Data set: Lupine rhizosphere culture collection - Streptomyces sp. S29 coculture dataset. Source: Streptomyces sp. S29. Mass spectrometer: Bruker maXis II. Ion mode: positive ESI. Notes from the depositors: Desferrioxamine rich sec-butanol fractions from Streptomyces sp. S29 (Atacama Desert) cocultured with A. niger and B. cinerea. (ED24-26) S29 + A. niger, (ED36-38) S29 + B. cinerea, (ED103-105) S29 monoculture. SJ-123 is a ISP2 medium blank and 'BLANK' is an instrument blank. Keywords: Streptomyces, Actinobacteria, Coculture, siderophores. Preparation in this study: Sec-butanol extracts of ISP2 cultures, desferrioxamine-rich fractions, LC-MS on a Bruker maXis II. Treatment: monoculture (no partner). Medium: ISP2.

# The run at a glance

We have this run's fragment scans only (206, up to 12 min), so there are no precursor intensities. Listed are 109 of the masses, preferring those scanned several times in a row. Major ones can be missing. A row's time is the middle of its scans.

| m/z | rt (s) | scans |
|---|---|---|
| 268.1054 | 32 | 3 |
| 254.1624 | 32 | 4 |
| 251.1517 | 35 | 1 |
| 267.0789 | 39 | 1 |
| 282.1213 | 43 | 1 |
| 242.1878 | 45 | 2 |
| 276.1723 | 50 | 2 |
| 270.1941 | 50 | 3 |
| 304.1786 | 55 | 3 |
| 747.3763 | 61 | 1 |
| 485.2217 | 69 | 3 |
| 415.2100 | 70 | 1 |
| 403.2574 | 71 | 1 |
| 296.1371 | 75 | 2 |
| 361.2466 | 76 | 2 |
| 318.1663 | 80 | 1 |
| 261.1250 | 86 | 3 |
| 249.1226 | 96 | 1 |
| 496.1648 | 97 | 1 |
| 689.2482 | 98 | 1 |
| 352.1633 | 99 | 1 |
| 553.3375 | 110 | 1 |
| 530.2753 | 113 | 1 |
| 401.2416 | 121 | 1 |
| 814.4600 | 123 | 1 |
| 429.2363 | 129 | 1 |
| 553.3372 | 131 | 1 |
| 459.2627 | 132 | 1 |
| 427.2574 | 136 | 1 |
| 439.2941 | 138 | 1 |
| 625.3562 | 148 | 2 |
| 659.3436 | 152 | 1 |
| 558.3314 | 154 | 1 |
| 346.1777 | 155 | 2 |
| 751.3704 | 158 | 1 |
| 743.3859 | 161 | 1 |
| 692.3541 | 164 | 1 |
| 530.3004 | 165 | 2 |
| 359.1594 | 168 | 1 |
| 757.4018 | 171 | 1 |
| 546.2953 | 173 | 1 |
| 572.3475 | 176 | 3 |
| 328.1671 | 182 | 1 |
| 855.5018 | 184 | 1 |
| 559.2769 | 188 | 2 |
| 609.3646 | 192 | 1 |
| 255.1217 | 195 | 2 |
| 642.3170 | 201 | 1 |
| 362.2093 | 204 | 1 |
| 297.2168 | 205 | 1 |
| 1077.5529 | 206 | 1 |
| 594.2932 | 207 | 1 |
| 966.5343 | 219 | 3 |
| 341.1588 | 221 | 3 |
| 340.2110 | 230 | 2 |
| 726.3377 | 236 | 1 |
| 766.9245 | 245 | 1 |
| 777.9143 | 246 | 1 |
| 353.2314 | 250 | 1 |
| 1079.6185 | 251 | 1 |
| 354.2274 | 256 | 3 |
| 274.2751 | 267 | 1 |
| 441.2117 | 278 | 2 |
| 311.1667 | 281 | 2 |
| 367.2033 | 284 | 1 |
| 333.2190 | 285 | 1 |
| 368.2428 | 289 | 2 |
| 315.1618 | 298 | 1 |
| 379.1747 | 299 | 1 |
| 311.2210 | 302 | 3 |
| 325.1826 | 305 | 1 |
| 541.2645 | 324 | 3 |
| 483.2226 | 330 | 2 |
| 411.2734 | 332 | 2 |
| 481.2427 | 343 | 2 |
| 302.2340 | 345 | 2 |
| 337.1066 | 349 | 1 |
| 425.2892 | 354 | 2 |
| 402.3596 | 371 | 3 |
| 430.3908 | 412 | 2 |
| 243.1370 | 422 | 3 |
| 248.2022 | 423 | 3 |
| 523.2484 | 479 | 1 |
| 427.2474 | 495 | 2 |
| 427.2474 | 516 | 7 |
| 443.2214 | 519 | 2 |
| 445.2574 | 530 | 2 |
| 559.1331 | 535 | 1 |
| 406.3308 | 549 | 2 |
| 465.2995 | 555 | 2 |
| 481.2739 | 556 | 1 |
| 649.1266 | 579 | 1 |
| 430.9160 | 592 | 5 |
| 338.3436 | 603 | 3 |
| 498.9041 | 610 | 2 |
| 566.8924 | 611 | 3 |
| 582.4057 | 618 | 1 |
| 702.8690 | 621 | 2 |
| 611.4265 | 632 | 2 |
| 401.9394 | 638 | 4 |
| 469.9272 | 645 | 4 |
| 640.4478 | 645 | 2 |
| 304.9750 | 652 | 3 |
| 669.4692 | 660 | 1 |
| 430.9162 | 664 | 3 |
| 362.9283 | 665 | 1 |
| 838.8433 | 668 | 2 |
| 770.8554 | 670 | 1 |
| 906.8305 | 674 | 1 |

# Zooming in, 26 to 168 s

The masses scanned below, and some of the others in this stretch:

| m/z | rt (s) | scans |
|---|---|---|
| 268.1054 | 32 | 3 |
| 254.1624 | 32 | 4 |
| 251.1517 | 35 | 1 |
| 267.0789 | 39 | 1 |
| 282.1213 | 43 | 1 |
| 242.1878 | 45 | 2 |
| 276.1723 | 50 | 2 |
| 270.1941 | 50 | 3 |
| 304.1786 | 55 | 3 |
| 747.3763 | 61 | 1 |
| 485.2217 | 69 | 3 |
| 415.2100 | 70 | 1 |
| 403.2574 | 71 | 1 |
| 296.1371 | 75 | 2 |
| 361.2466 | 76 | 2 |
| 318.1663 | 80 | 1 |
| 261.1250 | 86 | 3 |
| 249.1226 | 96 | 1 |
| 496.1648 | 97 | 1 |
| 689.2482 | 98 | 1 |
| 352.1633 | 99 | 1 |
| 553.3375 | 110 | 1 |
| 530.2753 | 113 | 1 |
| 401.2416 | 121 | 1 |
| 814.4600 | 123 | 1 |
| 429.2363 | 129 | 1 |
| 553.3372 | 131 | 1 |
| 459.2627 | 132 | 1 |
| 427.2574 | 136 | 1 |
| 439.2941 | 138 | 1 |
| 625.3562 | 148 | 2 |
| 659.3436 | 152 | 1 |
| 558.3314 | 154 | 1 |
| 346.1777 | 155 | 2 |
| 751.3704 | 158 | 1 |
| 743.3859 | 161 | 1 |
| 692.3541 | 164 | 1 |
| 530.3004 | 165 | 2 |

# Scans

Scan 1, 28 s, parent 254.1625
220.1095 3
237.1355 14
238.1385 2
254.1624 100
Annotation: Best ion formula, uncertain: C11H20N5O2+. Estimated probability 0.52.
Annotated peaks: 254.1624 C11H20N5O2+ precursor; 237.1355 C11H17N4O2+ loss of NH3

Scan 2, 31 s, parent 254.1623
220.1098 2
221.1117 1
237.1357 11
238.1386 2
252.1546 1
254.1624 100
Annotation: Best ion formula, uncertain: C11H20N5O2+. Estimated probability 0.71.
Annotated peaks: 254.1624 C11H20N5O2+ precursor; 237.1357 C11H17N4O2+ loss of NH3

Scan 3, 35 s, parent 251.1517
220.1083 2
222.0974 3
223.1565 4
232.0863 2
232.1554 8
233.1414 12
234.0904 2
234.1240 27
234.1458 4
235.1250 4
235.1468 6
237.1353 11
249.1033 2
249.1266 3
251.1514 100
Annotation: Likely formula C12H18N4O2 ([M+H]+, ion C12H19N4O2+).

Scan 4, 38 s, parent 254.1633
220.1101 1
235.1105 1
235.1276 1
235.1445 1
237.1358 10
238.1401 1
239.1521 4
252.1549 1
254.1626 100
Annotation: Best ion formula, uncertain: C11H20N5O2+. This scan alone may not settle the call.

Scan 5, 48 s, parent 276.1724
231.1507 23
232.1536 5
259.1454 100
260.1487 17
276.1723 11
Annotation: Best ion formula, uncertain: C15H22N3O2+. Estimated probability 0.89.
Annotated peaks: 276.1723 C15H22N3O2+ precursor; 259.1454 C15H19N2O2+ loss of NH3

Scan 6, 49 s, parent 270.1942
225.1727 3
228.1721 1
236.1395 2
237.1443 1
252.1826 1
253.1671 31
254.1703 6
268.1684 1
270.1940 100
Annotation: Losses from the precursor: NH3 to 253.1671. Formula: undetermined. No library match.

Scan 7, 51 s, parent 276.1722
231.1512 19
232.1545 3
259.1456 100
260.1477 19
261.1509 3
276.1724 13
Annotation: Best ion formula, uncertain: C15H22N3O2+. This scan alone may not settle the call.

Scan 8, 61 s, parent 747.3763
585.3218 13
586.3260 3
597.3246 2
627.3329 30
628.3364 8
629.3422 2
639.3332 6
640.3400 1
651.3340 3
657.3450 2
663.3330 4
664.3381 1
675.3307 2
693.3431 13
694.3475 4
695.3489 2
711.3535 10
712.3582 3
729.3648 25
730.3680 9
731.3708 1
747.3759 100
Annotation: Losses from the precursor: 2 H2O to 711.3535, 3 H2O to 693.3431, C6H10O5 to 585.3218. Formula candidates: C43H55O11+, score 0.74. Top candidate: [M+H]+ of C43H54O11. If C43H55O11+: assigned product ions: 729.3648 C43H53O10+, 711.3535 C43H51O9+, 693.3431 C43H49O8+, 675.3307 C43H47O7+, 663.3330 C42H47O7+, 657.3450 C40H49O8+, 651.3340 C41H47O7+, 639.3332 C40H47O7+, 627.3329 C39H47O7+, 597.3246 C31H49O11+, 585.3218 C37H45O6+. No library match.

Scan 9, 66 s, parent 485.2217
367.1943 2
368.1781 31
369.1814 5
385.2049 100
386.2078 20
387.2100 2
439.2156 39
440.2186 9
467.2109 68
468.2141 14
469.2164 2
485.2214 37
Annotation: Best ion formula, uncertain: C25H30FN4O5+. Estimated probability 0.51.
Annotated peaks: 485.2214 C25H30FN4O5+ precursor; 467.2109 C25H28FN4O4+ loss of H2O; 439.2156 C24H28FN4O3+ loss of CH2O2

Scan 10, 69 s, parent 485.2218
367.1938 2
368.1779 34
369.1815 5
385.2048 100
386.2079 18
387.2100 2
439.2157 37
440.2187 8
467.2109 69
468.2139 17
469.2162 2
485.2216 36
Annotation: Best ion formula, uncertain: C25H30FN4O5+. Estimated probability 0.51.
Annotated peaks: 485.2216 C25H30FN4O5+ precursor; 467.2109 C25H28FN4O4+ loss of H2O; 439.2157 C24H28FN4O3+ loss of CH2O2; 368.1779 C21H23FN3O2+ loss of C4H7NO3

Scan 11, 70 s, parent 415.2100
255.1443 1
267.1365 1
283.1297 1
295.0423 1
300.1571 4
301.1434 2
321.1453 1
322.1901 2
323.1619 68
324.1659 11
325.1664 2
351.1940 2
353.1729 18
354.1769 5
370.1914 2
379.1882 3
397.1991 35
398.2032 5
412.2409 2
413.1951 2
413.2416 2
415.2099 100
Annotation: Formula candidates: C22H32NaO6+, score 0.13. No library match.

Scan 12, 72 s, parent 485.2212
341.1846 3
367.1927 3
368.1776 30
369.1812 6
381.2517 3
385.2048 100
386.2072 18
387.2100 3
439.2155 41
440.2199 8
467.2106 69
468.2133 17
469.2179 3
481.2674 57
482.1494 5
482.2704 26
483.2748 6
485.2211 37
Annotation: Best ion formula, uncertain: C25H30FN4O5+. Estimated probability 0.51.
Annotated peaks: 485.2211 C25H30FN4O5+ precursor; 467.2106 C25H28FN4O4+ loss of H2O; 439.2155 C24H28FN4O3+ loss of CH2O2; 368.1776 C21H23FN3O2+ loss of C4H7NO3

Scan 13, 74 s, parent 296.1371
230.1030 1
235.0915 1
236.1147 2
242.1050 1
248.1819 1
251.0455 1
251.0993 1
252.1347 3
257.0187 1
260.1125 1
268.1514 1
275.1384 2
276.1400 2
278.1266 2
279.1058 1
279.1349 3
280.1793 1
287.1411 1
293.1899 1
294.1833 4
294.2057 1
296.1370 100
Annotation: Losses from the precursor: 3 H2O to 242.1050, C2H4O2 to 236.1147. Formula: undetermined. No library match.

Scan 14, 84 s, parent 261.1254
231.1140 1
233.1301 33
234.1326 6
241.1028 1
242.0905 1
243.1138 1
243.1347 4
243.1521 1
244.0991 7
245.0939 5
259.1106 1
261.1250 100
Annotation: Losses from the precursor: CO to 233.1301. Formula candidates: C12H22O4P+, score 0.71. Top candidate: [M+H]+ of C12H21O4P. If C12H22O4P+: assigned product ions: 245.0939 C11H18O4P+, 233.1301 C11H22O3P+. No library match.

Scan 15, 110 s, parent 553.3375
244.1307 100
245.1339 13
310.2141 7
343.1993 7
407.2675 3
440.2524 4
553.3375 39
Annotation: Tentatively CC(C)CC(N)C(=O)N1CCCC1C(=O)NC(C(=O)N1CCCC1C(=O)NC(CCC(N)=O)C(=O)O)C(C)C or a related isomer (C26H44N6O7, [M+H]+). Estimated probability 0.50.

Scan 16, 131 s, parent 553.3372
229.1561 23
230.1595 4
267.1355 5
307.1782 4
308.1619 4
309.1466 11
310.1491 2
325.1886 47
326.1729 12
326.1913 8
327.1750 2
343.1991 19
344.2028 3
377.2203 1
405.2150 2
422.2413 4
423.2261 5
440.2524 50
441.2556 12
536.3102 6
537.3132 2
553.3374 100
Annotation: Likely formula C26H44N6O7 ([M+H]+, ion C26H45N6O7+). Estimated probability 0.92.
Annotated peaks: 553.3374 C26H45N6O7+ precursor; 536.3102 C26H42N5O7+ loss of NH3; 326.1729 C17H26O6+•; 267.1355 C14H15N6+

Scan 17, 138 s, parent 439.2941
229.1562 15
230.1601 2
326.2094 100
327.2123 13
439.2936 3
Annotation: Likely formula C22H38N4O5 ([M+H]+, ion C22H39N4O5+). Estimated probability 0.96.
Chance of each structure for C22H38N4O5 [M+H]+: 6% CC(C)CC(N)C(=O)N1CCCC1C(=O)N1CCCC1C(=O)NC(CC(C)C)C(=O)O; 5% CCC(C)C(N)C(=O)N1CCCC1C(=O)N1CCCC1C(=O)NC(CC(C)C)C(=O)O (in silico); 4% CCC(C)C(N)C(=O)N1CCCC1C(=O)N1CCCC1C(=O)NC(C(=O)O)C(C)CC (in silico); 85% other

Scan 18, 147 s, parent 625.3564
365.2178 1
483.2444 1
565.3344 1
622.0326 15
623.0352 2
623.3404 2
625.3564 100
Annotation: The ion is C27H50N6NaO9+. This ion alone may not settle the call.

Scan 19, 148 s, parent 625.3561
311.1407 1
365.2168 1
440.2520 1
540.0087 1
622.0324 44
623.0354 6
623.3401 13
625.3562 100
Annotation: The ion is C27H50N6NaO9+. This ion alone may not settle the call.

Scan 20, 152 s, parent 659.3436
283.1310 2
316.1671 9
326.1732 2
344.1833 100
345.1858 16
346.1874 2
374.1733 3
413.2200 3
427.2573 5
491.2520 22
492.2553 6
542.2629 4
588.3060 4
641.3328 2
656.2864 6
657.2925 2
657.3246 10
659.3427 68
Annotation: Likely formula C32H46N6O9 ([M+H]+, ion C32H47N6O9+). Estimated probability 0.95.
Annotated peaks: 659.3427 C32H47N6O9+ precursor; 542.2629 C27H36N5O7+ loss of C5H11NO2

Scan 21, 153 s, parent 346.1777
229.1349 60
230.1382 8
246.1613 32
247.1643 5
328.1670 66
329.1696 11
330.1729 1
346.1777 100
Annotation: Best ion formula, uncertain: C18H24N3O4+. Estimated probability 0.71.
Annotated peaks: 346.1777 C18H24N3O4+ precursor; 328.1670 C18H22N3O3+ loss of H2O

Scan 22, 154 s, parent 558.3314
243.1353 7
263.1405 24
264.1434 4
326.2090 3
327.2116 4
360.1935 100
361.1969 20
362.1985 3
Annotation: Likely CC(C)C(N)C(=O)NC(C(=O)N1CCCC1C(=O)N1CCCC1C(=O)NC(Cc1ccccc1)C(=O)O)C(C)C or a close isomer (C29H43N5O6, [M+H]+). Estimated probability 0.76.
Annotated peaks: 263.1405 C17H17N3+•

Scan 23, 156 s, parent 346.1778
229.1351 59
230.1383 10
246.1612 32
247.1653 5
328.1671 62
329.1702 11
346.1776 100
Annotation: Best ion formula, uncertain: C18H24N3O4+. Estimated probability 0.71.
Annotated peaks: 346.1776 C18H24N3O4+ precursor; 328.1671 C18H22N3O3+ loss of H2O

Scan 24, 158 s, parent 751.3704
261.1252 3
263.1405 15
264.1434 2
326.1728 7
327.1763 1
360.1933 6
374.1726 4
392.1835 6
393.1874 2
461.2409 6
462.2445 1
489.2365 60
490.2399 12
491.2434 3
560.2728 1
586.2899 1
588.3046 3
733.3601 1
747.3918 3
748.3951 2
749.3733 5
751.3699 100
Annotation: Tentatively CC(C)C(NC(=O)C1CCCN1C(=O)C(N)Cc1ccc(O)cc1)C(=O)NC(CCC(=O)O)C(=O)N1CCCC1C(=O)NC(Cc1ccccc1)C(=O)O or a related isomer (C38H50N6O10, [M+H]+). Estimated probability 0.50.
Annotated peaks: 751.3699 C38H51N6O10+ precursor; 263.1405 C17H17N3+•

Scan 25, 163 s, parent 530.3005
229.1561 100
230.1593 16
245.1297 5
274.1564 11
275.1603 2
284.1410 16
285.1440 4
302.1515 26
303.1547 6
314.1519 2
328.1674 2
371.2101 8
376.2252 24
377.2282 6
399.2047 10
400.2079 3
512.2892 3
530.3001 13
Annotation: Likely formula C27H39N5O6 ([M+H]+, ion C27H40N5O6+).

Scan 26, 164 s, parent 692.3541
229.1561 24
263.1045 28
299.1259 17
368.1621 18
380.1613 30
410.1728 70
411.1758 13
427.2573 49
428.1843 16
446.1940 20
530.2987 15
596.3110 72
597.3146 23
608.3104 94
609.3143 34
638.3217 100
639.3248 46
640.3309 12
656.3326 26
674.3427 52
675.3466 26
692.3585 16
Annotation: Formula C39H47F2N3O6 ([M+H]+), rings plus double bonds: 17. No structure assigned.
Annotated peaks: 692.3585 C39H48F2N3O6+ precursor; 675.3466 C39H47F2N3O5+•; 674.3427 C39H46F2N3O5+ loss of H2O; 656.3326 C39H44F2N3O4+ loss of 2 H2O; 638.3217 C39H42F2N3O3+ loss of 3 H2O; 530.2987 C33H38F2N3O+ loss of C6H10O5; 428.1843 C27H26NO4+; 299.1259 C16H17N3O3+•

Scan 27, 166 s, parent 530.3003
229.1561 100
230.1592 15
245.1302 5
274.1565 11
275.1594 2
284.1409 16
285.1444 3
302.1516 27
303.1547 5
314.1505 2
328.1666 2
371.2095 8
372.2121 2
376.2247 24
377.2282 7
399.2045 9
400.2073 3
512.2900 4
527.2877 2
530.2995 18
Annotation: Likely formula C27H39N5O6 ([M+H]+, ion C27H40N5O6+).

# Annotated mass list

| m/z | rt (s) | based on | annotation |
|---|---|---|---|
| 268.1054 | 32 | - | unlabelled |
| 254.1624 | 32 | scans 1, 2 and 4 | tentatively C11H20N5O2+ |
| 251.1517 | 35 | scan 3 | probably C12H18N4O2 [M+H]+ |
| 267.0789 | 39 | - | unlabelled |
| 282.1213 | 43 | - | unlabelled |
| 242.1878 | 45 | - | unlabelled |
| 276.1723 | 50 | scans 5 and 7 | tentatively C15H22N3O2+ |
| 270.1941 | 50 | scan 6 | unlabelled |
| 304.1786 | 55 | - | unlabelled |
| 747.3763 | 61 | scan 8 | unlabelled |
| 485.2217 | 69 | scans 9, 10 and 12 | tentatively C25H30FN4O5+ |
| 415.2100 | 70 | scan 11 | unlabelled |
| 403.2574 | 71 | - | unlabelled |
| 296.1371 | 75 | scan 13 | unlabelled |
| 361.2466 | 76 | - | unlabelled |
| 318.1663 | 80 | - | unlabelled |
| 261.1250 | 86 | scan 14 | unlabelled |
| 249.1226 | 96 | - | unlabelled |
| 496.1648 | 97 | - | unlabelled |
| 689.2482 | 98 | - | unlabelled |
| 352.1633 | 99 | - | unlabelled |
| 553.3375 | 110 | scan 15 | tentatively CC(C)CC(N)C(=O)N1CCCC1C(=O)NC(C(=O)N1CCCC1C(=O)NC(CCC(N)=O)C(=O)O)C(C)C or an isomer, C26H44N6O7 [M+H]+ |
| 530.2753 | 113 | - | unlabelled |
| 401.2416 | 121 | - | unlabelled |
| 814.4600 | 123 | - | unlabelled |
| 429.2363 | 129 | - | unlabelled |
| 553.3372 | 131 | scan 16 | probably C26H44N6O7 [M+H]+ |
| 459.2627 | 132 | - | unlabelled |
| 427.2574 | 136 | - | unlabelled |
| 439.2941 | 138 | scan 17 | probably C22H38N4O5 [M+H]+ |
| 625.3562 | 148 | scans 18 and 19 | probably C27H50N6NaO9+ |
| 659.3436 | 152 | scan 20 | probably C32H46N6O9 [M+H]+ |
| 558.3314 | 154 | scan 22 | likely CC(C)C(N)C(=O)NC(C(=O)N1CCCC1C(=O)N1CCCC1C(=O)NC(Cc1ccccc1)C(=O)O)C(C)C or an isomer, C29H43N5O6 [M+H]+ |
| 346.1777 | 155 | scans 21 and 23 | tentatively C18H24N3O4+ |
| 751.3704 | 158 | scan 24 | tentatively CC(C)C(NC(=O)C1CCCN1C(=O)C(N)Cc1ccc(O)cc1)C(=O)NC(CCC(=O)O)C(=O)N1CCCC1C(=O)NC(Cc1ccccc1)C(=O)O or an isomer, C38H50N6O10 [M+H]+ |
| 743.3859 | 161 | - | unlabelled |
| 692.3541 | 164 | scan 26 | probably C39H47F2N3O6 [M+H]+ |
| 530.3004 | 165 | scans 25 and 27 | probably C27H39N5O6 [M+H]+ |